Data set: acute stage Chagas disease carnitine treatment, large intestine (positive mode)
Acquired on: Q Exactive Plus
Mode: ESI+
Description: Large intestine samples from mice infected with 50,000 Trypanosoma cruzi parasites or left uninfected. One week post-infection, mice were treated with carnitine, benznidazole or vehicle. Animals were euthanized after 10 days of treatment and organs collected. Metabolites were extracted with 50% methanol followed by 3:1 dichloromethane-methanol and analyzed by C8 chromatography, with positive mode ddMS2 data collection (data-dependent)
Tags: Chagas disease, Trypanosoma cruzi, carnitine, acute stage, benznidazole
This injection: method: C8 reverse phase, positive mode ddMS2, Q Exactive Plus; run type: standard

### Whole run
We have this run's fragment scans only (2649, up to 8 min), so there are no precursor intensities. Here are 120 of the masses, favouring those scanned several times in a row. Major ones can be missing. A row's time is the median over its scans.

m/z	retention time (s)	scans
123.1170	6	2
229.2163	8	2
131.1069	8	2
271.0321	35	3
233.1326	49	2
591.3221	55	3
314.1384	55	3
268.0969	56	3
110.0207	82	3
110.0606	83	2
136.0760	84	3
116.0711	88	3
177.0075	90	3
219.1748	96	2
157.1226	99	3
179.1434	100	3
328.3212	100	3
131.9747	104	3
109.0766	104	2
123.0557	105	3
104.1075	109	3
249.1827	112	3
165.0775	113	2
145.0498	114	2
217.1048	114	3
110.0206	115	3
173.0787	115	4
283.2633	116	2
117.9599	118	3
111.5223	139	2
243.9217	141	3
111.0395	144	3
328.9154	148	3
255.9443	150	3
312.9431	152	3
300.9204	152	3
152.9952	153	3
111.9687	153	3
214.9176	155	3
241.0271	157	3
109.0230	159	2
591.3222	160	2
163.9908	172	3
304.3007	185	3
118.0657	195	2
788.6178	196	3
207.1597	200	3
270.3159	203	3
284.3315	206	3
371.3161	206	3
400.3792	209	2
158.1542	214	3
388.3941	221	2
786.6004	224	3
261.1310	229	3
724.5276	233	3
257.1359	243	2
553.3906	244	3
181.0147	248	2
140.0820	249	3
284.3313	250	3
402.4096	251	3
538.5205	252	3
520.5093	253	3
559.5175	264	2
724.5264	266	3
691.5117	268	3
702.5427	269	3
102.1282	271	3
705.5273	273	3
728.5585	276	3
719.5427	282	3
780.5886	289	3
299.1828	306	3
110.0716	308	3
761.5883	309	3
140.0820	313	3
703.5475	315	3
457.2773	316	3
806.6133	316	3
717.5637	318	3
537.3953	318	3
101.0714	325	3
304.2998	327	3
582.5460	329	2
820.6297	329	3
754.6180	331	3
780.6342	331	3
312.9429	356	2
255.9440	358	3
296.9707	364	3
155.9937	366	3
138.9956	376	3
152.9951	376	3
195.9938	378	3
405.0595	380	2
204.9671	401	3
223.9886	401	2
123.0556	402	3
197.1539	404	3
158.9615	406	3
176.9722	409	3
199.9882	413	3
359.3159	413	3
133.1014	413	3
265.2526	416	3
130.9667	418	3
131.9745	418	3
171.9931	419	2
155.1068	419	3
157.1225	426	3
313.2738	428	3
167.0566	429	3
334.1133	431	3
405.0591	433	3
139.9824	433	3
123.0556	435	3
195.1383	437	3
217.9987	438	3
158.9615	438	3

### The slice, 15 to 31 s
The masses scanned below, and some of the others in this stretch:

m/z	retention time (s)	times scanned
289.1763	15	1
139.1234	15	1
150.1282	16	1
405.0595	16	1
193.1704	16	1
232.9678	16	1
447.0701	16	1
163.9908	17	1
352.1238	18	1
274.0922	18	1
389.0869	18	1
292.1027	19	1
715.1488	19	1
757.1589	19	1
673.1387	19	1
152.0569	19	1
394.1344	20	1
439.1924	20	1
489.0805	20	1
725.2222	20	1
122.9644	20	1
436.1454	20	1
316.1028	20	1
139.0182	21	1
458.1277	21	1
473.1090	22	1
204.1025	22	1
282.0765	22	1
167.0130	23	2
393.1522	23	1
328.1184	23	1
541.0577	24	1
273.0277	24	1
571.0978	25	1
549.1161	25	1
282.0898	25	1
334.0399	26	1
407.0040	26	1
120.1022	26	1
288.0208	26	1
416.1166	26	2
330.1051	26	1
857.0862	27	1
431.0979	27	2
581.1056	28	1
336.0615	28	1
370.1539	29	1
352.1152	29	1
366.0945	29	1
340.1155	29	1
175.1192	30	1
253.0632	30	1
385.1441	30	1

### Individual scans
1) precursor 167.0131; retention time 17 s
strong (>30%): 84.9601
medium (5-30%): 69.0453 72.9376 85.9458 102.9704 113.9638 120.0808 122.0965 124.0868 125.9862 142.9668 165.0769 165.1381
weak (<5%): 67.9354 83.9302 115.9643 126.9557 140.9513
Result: Likely inorganic or metal-containing ion. A better scan would help confirm this. (p = 0.78)

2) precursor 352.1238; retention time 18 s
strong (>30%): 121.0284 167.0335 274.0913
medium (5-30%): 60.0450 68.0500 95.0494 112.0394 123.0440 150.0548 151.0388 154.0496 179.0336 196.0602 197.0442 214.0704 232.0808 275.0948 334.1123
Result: Level 3: related to the [M+H]+ ion of Aceneuramic acid, CC(=O)NC(C(O)CC(=O)C(=O)O)C(O)C(O)C(O)CO, with +C2H2O (+42.0106 Da). Ion C13H22NO10+, neutral C13H21NO10. Reads as an acetyl group added.
Assigned peaks:
  m/z 334.1123 C13H20NO9+ (H2O lost)
  m/z 274.0913 C11H16NO7+ (C2H6O3 lost)
  m/z 214.0704 C9H12NO5+ (C4H10O5 lost)
  m/z 179.0336 C9H7O4+
  m/z 167.0335 C8H7O4+
  m/z 154.0496 C7H8NO3+ (C6H14O7 lost)
  m/z 151.0388 C8H7O3+
  m/z 150.0548 C8H8NO2+
  m/z 123.0440 C7H7O2+
  m/z 121.0284 C7H5O2+
  m/z 112.0394 C5H6NO2+
  m/z 95.0494 C6H7O+
  m/z 68.0500 C4H6N+
  m/z 60.0450 C2H6NO+

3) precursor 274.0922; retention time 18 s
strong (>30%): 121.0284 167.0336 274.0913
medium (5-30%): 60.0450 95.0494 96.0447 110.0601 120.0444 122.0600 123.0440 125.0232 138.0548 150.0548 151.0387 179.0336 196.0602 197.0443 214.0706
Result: The ion is C11H16NO7+. (p = 1.00). Class: Organooxygen compounds.
Assigned peaks:
  m/z 274.0913 C11H16NO7+ precursor
  m/z 214.0706 C9H12NO5+ (C2H4O2 lost)
  m/z 197.0443 C9H9O5+ (C2H7NO2 lost)
  m/z 196.0602 C9H10NO4+ (C2H6O3 lost)
  m/z 179.0336 C9H7O4+
  m/z 167.0336 C8H7O4+ (C3H9NO3 lost)
  m/z 151.0387 C8H7O3+ (C3H9NO4 lost)
  m/z 150.0548 C8H8NO2+ (C3H8O5 lost)
  m/z 138.0548 C7H8NO2+ (C4H8O5 lost)
  m/z 125.0232 C6H5O3+ (C5H11NO4 lost)
  m/z 123.0440 C7H7O2+ (C4H9NO5 lost)
  m/z 122.0600 C7H8NO+ (C4H8O6 lost)
  m/z 121.0284 C7H5O2+ (C4H11NO5 lost)
  m/z 120.0444 C7H6NO+ (C4H10O6 lost)
  m/z 110.0601 C6H8NO+ (C5H8O6 lost)
  m/z 96.0447 C5H6NO+ (C6H10O6 lost)
  m/z 95.0494 C6H7O+ (C5H9NO6 lost)
  m/z 60.0450 C2H6NO+

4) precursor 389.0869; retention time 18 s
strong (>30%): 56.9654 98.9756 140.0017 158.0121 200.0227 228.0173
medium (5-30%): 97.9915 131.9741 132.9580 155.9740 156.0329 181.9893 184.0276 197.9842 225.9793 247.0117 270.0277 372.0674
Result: Reads as calcium adduct ion (CaC13H21N2O9+). (p = 0.54)

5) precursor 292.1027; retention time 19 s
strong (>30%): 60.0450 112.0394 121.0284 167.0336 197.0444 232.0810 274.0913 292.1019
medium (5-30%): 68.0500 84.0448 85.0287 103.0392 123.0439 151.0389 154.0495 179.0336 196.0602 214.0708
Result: The ion is C11H18NO8+. (p = 1.00).
Assigned peaks:
  m/z 292.1019 C11H18NO8+ precursor
  m/z 274.0913 C11H16NO7+ (H2O lost)
  m/z 232.0810 C9H14NO6+ (C2H4O2 lost)
  m/z 214.0708 C9H12NO5+ (C2H6O3 lost)
  m/z 197.0444 C9H9O5+
  m/z 196.0602 C9H10NO4+
  m/z 179.0336 C9H7O4+
  m/z 167.0336 C8H7O4+
  m/z 154.0495 C7H8NO3+ (C4H10O5 lost)
  m/z 151.0389 C8H7O3+
  m/z 123.0439 C7H7O2+ (C4H11NO6 lost)
  m/z 121.0284 C7H5O2+
  m/z 112.0394 C5H6NO2+ (C6H12O6 lost)
  m/z 103.0392 C4H7O3+ (C7H11NO5 lost)
  m/z 85.0287 C4H5O2+
  m/z 84.0448 C4H6NO+
  m/z 68.0500 C4H6N+
  m/z 60.0450 C2H6NO+

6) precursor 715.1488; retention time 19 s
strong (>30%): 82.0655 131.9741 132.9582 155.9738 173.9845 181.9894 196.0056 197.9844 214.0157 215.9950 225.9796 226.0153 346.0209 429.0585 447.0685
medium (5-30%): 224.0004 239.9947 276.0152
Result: Tentative formulas, best first: C23H38N2NaO18P2+, score 0.24. By mass alone: 82.0655 C5H8N+.

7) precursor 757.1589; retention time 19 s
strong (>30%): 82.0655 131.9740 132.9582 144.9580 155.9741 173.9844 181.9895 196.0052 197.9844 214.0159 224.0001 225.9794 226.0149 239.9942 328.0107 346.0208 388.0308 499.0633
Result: By mass alone: 82.0655 C5H8N+.

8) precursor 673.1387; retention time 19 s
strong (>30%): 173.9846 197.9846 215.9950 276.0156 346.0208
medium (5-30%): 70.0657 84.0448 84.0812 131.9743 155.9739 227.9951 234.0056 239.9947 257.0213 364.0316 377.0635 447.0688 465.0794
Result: By mass alone: 84.0812 C5H10N+, 84.0448 C4H6NO+, 70.0657 C4H8N+. Often a marker: 84.0812 (lysine or pipecolate immonium), 84.0448 (glutamate or glutamine fragment), 70.0657 (proline immonium); isomers are possible.

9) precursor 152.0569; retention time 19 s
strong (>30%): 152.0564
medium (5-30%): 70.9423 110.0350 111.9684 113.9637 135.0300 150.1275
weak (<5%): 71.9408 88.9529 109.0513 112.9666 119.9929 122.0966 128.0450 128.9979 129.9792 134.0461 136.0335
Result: The ion is C5H6N5O+.

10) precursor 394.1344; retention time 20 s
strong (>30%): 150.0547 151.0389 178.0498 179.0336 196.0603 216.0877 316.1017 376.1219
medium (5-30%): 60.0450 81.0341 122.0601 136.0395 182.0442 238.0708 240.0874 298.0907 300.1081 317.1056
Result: The ion is C15H24NO11+. (p = 1.00).
Assigned peaks:
  m/z 316.1017 C13H18NO8+ (C2H6O3 lost)
  m/z 300.1081 C13H18NO7+ (C2H6O4 lost)
  m/z 240.0874 C11H14NO5+ (C4H10O6 lost)
  m/z 216.0877 C9H14NO5+ (C6H10O6 lost)
  m/z 196.0603 C9H10NO4+ (C6H14O7 lost)
  m/z 182.0442 C8H8NO4+
  m/z 179.0336 C9H7O4+
  m/z 178.0498 C9H8NO3+
  m/z 151.0389 C8H7O3+
  m/z 150.0547 C8H8NO2+
  m/z 136.0395 C7H6NO2+
  m/z 122.0601 C7H8NO+
  m/z 81.0341 C5H5O+
  m/z 60.0450 C2H6NO+

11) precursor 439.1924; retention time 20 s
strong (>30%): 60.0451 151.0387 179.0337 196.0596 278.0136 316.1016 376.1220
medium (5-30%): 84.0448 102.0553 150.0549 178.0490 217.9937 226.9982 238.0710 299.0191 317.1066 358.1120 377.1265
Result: By mass alone: 102.0553 C4H8NO2+, 84.0448 C4H6NO+, 60.0451 C2H6NO+. Often a marker: 84.0448 (glutamate or glutamine fragment); isomers are possible.

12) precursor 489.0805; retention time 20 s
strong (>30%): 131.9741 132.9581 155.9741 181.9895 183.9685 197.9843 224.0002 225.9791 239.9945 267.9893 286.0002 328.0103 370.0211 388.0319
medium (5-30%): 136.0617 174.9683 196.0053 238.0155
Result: Precursor loses C8H13NO5 to 286.0002.

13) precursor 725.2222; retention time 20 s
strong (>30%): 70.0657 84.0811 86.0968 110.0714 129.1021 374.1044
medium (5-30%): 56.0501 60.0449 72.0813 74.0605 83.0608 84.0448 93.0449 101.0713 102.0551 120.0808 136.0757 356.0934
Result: Ion C26H42N2NaO20+, likely [2M+Na]+ of C13H21NO10; structure open. (p = 0.91). Class: Organooxygen compounds. This ion alone may not settle the call.
Assigned peaks:
  m/z 374.1044 C22H16NO5+
  m/z 356.0934 C22H14NO4+
  m/z 136.0757 C8H10NO+
  m/z 129.1021 C6H13N2O+
  m/z 120.0808 C8H10N+
  m/z 102.0551 C4H8NO2+
  m/z 101.0713 C4H9N2O+
  m/z 93.0449 C5H5N2+
  m/z 86.0968 C5H12N+
  m/z 84.0811 C5H10N+
  m/z 84.0448 C4H6NO+
  m/z 83.0608 C4H7N2+
  m/z 74.0605 C3H8NO+
  m/z 72.0813 C4H10N+
  m/z 70.0657 C4H8N+
  m/z 60.0449 C2H6NO+
  m/z 56.0501 C3H6N+

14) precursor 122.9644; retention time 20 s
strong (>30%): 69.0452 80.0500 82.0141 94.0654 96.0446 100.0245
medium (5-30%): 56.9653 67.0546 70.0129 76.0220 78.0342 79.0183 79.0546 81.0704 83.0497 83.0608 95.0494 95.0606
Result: Unassigned.

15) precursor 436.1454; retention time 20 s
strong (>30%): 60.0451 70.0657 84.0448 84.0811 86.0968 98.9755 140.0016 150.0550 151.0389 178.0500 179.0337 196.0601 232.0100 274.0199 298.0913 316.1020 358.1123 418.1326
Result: Tentative composition C17H26NO12+. (p = 0.74).
Assigned peaks:
  m/z 358.1123 C15H20NO9+ (C2H6O3 lost)
  m/z 316.1020 C13H18NO8+ (C4H8O4 lost)
  m/z 298.0913 C13H16NO7+ (C4H10O5 lost)
  m/z 274.0199 C9H8NO9+ (C8H18O3 lost)
  m/z 232.0100 C7H6NO8+
  m/z 196.0601 C9H10NO4+
  m/z 179.0337 C9H7O4+
  m/z 178.0500 C9H8NO3+
  m/z 151.0389 C8H7O3+
  m/z 150.0550 C8H8NO2+
  m/z 86.0968 C5H12N+
  m/z 84.0811 C5H10N+
  m/z 84.0448 C4H6NO+
  m/z 70.0657 C4H8N+
  m/z 60.0451 C2H6NO+

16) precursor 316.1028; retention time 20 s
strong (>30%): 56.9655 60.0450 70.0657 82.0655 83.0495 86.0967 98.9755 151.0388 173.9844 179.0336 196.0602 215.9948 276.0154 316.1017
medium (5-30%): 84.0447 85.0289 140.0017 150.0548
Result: Comes out with scan 13, and the two masses fit one molecule, C13H21NO10, as [2M+Na]+ there and [M+H-2H2O]+ here. So this ion is probably C13H18NO8+.
Assigned peaks:
  m/z 316.1017 C13H18NO8+ precursor
  m/z 196.0602 C9H10NO4+ (C4H8O4 lost)
  m/z 179.0336 C9H7O4+ (C4H11NO4 lost)
  m/z 151.0388 C8H7O3+ (C5H11NO5 lost)
  m/z 150.0548 C8H8NO2+ (C5H10O6 lost)
  m/z 86.0967 C5H12N+
  m/z 85.0289 C4H5O2+
  m/z 84.0447 C4H6NO+
  m/z 83.0495 C5H7O+
  m/z 82.0655 C5H8N+
  m/z 70.0657 C4H8N+
  m/z 60.0450 C2H6NO+

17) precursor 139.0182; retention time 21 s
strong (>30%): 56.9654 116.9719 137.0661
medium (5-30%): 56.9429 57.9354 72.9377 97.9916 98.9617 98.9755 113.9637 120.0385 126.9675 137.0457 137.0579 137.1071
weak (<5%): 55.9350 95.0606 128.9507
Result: Likely inorganic or metal-containing ion. (p = 0.80)

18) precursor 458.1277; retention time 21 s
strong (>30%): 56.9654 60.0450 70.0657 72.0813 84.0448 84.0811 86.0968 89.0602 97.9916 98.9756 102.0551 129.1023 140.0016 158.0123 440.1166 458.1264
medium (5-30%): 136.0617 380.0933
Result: Tentative composition C17H25NNaO12+. This ion alone may not settle the call. (p = 0.73).
Assigned peaks:
  m/z 458.1264 C17H25NNaO12+ precursor
  m/z 440.1166 C17H23NNaO11+ (H2O lost)
  m/z 102.0551 C4H8NO2+
  m/z 89.0602 C4H9O2+
  m/z 86.0968 C5H12N+
  m/z 84.0811 C5H10N+
  m/z 84.0448 C4H6NO+
  m/z 72.0813 C4H10N+
  m/z 70.0657 C4H8N+
  m/z 60.0450 C2H6NO+

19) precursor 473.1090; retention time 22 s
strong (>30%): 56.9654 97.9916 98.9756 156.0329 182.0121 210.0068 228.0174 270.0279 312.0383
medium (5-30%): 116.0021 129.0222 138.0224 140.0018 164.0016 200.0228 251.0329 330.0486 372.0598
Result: Not annotated.

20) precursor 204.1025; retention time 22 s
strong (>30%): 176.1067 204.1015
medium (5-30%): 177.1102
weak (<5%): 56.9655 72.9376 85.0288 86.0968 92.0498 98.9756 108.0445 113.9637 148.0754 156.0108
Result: Ion C12H14NO2+, likely [M+H]+ of C12H13NO2; structure open. (p = 0.82).
Candidates for C12H13NO2 [M+H]+, with the chance of each:
  1-ethyl-5-hydroxy-2-methylindole-3-carbaldehyde, CCn1c(C)c(C=O)c2cc(O)ccc21 0.37
  none of these 0.63
Assigned peaks:
  m/z 204.1015 C12H14NO2+ precursor
  m/z 176.1067 C11H14NO+ (CO lost)
  m/z 85.0288 C4H5O2+ (C8H9N lost)

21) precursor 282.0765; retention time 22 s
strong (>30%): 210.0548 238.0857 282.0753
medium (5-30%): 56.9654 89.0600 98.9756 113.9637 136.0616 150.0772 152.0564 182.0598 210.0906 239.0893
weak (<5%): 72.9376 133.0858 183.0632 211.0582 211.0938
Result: Ion C16H12NO4+, likely [M+H]+ of C16H11NO4; structure open. A better scan would help confirm this. (p = 0.76).
Assigned peaks:
  m/z 282.0753 C16H12NO4+ precursor
  m/z 238.0857 C15H12NO2+ (CO2 lost)
  m/z 210.0548 C13H8NO2+ (C3H4O2 lost)
  m/z 182.0598 C12H8NO+ (C4H4O3 lost)

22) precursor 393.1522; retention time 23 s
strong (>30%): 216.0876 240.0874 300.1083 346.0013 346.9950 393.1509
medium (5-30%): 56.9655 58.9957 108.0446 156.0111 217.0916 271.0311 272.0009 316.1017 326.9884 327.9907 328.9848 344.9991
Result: Tentative composition C16H21N6O6+.

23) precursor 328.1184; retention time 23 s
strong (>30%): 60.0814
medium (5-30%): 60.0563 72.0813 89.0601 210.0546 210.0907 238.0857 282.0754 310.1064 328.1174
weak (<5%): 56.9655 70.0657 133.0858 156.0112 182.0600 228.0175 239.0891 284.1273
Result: Tentative composition C18H18NO5+. A better scan would help confirm this. (p = 0.67).
Assigned peaks:
  m/z 328.1174 C18H18NO5+ precursor
  m/z 282.0754 C16H12NO4+ (C2H6O lost)
  m/z 238.0857 C15H12NO2+ (C3H6O3 lost)
  m/z 210.0546 C13H8NO2+ (C5H10O3 lost)
  m/z 72.0813 C4H10N+
  m/z 60.0814 C3H10N+

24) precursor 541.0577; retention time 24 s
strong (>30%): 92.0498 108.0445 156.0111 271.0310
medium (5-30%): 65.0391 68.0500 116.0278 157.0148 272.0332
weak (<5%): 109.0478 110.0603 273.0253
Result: The ion at 271.0310 would be the monomer if this is a proton-bound dimer. By mass alone: 108.0445 C6H6NO+, 92.0498 C6H6N+, 68.0500 C4H6N+, 65.0391 C5H5+.

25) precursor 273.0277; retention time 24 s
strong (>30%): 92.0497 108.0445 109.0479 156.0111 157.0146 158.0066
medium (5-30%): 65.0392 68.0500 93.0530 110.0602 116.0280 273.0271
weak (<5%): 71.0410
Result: By mass alone: 110.0602 C6H8NO+, 108.0445 C6H6NO+, 92.0497 C6H6N+, 68.0500 C4H6N+, 65.0392 C5H5+.

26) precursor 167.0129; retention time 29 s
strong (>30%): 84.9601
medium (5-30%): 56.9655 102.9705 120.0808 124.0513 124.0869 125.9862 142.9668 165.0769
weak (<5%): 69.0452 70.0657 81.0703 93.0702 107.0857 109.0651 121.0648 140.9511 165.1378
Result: Likely inorganic or metal-containing ion. A better scan would help confirm this. (p = 0.78)

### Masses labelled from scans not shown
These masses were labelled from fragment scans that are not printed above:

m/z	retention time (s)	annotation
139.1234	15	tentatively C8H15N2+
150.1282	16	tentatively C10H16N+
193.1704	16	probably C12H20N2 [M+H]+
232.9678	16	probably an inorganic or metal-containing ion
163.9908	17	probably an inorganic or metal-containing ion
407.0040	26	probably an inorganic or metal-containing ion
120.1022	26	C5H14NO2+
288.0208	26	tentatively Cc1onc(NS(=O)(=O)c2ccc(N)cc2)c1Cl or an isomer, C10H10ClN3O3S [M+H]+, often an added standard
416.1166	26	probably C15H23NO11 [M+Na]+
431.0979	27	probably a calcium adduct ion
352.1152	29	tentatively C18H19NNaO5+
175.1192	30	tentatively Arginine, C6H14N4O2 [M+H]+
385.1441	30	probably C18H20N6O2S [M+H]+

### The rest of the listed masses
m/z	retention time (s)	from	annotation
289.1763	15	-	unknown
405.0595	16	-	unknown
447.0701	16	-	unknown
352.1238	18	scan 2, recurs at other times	probably C13H21NO10 [M+H]+ (perhaps background, or a peak's tail)
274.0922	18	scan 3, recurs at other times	C11H16NO7+ (perhaps background, or a peak's tail)
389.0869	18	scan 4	probably a calcium adduct ion
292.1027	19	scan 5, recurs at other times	C11H18NO8+ (perhaps background, or a peak's tail)
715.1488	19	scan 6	unknown
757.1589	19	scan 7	unknown
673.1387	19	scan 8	unknown
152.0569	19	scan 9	probably C5H6N5O+
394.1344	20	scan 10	C15H24NO11+
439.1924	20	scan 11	unknown
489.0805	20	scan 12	unknown
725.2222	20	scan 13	probably C13H21NO10 [2M+Na]+
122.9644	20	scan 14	unknown
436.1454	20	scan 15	tentatively C17H26NO12+
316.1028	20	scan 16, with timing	probably [M+H-2H2O]+ of the molecule that gives 725.2222 (C13H21NO10)
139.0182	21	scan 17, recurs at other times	probably an inorganic or metal-containing ion (perhaps background, or a peak's tail)
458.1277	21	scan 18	tentatively C17H25NNaO12+
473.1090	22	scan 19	unknown
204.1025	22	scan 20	probably C12H13NO2 [M+H]+
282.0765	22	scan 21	probably C16H11NO4 [M+H]+
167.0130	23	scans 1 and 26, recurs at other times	probably an inorganic or metal-containing ion (perhaps background, or a peak's tail)
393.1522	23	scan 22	tentatively C16H21N6O6+
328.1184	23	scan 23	tentatively C18H18NO5+
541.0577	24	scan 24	unknown
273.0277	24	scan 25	unknown
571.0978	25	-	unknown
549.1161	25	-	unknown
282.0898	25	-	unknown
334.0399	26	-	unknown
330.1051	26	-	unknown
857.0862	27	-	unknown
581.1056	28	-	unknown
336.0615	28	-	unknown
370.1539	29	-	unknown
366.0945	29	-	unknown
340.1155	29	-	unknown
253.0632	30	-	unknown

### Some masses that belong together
- At 20 s, 2 masses probably come from one molecule, C13H21NO10: 725.2222 [2M+Na]+ and 316.1028 [M+H-2H2O]+.